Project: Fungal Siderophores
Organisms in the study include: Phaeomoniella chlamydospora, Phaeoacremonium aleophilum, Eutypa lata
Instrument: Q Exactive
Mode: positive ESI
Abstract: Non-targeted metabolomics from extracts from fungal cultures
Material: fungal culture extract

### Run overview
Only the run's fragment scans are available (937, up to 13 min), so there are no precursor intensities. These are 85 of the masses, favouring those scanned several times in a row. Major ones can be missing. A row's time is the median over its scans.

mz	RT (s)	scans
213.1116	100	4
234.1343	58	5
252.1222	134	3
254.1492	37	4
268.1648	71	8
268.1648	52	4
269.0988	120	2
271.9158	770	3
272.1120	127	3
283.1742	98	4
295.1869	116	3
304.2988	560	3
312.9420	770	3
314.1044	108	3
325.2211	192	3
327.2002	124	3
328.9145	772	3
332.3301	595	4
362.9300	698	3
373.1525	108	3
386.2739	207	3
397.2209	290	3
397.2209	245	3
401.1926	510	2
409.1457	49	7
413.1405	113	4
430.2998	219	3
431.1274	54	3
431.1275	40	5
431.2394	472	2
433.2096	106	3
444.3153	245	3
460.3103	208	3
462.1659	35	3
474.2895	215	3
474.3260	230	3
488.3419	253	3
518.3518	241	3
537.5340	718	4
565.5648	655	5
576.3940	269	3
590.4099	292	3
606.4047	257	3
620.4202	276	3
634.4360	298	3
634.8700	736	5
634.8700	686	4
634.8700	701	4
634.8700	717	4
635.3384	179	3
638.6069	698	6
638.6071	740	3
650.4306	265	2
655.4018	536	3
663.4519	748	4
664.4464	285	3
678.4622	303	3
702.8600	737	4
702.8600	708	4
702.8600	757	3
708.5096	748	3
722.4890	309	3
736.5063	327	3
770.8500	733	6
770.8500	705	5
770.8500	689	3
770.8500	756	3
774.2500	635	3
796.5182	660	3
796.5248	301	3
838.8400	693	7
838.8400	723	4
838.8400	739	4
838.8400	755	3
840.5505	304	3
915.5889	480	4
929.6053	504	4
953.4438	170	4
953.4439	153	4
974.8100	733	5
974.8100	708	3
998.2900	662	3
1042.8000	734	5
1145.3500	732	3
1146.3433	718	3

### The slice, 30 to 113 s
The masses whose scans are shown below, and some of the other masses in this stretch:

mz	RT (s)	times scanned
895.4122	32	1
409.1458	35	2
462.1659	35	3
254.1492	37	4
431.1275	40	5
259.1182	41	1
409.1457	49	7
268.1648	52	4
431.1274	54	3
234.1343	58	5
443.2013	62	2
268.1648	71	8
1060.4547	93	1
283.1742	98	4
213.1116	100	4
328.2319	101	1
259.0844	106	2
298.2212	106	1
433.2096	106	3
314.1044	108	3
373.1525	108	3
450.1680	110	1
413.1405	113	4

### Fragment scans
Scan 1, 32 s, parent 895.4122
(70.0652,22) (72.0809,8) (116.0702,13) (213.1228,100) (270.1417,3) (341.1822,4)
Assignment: By mass alone: 116.0702 C5H10NO2+, 72.0809 C4H10N+, 70.0652 C4H8N+. Commonly read as 70.0652 (proline immonium), though other structures fit.

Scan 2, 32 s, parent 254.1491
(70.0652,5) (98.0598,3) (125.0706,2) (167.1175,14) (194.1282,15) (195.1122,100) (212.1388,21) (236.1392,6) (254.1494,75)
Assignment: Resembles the [M+H]+ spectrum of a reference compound (CN(CCc1c[nH]cn1)C(CCC(=O)O)C(=O)O, m/z 256.1292); the precursor differs by +CH2 -O. That gives C12H19N3O3 ([M+H]+). The link is tentative.

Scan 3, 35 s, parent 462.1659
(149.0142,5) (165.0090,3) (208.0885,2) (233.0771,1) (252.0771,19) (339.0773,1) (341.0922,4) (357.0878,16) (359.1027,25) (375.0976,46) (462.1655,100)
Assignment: Formula candidates: C20H29N3NaO6S+, score 0.15.

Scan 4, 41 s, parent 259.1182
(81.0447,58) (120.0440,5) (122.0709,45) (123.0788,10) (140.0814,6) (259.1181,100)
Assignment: Ion C13H15N4O2+, likely [M+H]+ of C13H14N4O2; structure open. (p = 0.75).
Ranked candidates for C13H14N4O2 [M+H]+:
  15% Cc1ncc(CNc2ccc(C(=O)O)cc2)c(N)n1 (in silico)
  85% other

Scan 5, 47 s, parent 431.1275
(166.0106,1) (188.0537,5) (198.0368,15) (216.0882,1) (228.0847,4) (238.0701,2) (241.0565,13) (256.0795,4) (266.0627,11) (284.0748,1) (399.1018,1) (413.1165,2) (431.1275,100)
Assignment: Precursor loses H2O to 413.1165.

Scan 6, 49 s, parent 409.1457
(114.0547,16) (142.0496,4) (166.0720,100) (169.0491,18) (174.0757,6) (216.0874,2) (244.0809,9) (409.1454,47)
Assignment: By mass alone: 174.0757 C7H12NO4+, 169.0491 C8H9O4+, 166.0720 C6H8N5O+, 114.0547 C5H8NO2+. Formula candidates: C16H21N6O7+, score 0.77. The first would be C16H20N6O7 as [M+H]+.

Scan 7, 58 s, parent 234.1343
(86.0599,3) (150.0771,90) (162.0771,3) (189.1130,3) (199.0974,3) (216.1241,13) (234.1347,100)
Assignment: Ion C11H16N5O+, likely [M+H]+ of C11H15N5O; structure open. (p = 0.98) Likely class: Imidazopyrimidines.

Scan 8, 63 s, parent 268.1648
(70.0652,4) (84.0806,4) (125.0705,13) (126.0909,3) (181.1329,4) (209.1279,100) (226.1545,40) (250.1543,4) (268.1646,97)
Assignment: Ion C13H22N3O3+, likely [M+H]+ of C13H21N3O3; structure open. (p = 0.95). Likely class: Carboxylic acids and derivatives.
Ranked candidates for C13H21N3O3 [M+H]+:
  21% CC(=O)NCCCCC1NC(=O)C2CCCN2C1=O (in silico)
  79% other

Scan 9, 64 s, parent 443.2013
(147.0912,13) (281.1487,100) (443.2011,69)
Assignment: Precursor loses C6H10O5 to 281.1487. Best ion formula, uncertain: C20H31N2O9+. (p = 0.68)

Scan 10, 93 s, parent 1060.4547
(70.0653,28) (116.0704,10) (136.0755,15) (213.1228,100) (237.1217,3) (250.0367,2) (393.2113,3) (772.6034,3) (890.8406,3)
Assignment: By mass alone: 136.0755 C8H10NO+, 116.0704 C5H10NO2+, 70.0653 C4H8N+. Commonly read as 70.0653 (proline immonium), though other structures fit.

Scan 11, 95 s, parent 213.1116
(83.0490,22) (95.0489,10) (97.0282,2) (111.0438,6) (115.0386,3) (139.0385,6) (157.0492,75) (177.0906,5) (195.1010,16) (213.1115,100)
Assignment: Composition C11H17O4+; not identified further. (p = 1.00)

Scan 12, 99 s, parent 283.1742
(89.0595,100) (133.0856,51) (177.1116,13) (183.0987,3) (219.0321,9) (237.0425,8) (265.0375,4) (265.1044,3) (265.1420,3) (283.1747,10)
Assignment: Hexaethylene glycol, C12H26O7, [M+H]+, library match (level 2). SMILES OCCOCCOCCOCCOCCOCCO. Class: Organooxygen compounds.

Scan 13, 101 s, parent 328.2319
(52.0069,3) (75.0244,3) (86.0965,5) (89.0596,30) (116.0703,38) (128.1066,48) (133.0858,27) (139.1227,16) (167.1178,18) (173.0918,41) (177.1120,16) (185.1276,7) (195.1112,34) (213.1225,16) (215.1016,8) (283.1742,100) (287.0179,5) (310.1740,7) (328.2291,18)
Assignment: Precursor loses C2H7N to 283.1742. Best ion formula, uncertain: C14H34NO7+. (p = 0.88) Likely class: Organooxygen compounds. A better scan would help confirm this.

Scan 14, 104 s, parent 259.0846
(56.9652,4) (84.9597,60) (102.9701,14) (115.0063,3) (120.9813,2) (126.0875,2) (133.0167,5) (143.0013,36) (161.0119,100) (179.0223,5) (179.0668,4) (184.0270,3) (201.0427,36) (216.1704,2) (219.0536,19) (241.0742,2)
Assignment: Likely calcium adduct ion: CaC10H19O5+. (p = 0.88)

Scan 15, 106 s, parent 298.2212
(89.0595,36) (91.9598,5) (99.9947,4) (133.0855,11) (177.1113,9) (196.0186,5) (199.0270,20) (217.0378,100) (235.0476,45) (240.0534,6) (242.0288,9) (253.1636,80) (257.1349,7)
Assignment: Precursor loses C2H7N to 253.1636. By mass alone: 89.0595 C4H9O2+. Commonly read as 89.0595 (polyethylene glycol unit), though other structures fit.

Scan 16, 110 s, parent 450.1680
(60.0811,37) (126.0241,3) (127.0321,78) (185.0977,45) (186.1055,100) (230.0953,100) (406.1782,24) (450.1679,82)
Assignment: Precursor loses CO2 to 406.1782. By mass alone: 60.0811 C3H10N+. Formula candidates: C21H28N3O6S+, score 0.80. The first would be C21H27N3O6S as [M+H]+.

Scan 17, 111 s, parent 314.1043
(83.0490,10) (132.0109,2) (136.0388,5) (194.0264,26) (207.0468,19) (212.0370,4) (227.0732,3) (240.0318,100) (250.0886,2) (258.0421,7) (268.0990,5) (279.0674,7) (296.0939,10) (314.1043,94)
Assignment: Precursor loses H2O to 296.0939. By mass alone: 83.0490 C5H7O+. Formula candidates: C14H20NO5S+, score 0.87. The first would be C14H19NO5S as [M+H]+.

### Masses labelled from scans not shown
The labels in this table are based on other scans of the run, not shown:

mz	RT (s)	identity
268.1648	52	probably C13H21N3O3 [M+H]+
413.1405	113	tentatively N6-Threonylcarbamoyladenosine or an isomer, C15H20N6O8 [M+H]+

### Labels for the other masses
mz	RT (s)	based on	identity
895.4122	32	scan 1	unknown
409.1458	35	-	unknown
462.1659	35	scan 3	unknown
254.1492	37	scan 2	probably C12H19N3O3 [M+H]+
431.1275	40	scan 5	unknown
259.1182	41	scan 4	probably C13H14N4O2 [M+H]+
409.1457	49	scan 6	unknown
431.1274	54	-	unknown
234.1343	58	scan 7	probably C11H15N5O [M+H]+
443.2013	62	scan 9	tentatively C20H31N2O9+
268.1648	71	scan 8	probably C13H21N3O3 [M+H]+
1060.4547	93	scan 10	unknown
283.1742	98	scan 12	putatively Hexaethylene glycol, C12H26O7 [M+H]+, usually a lab contaminant
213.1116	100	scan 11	C11H17O4+
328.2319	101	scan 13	tentatively C14H34NO7+
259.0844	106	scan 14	probably a calcium adduct ion
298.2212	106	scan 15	unknown
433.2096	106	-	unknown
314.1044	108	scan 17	unknown
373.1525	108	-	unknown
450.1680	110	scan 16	unknown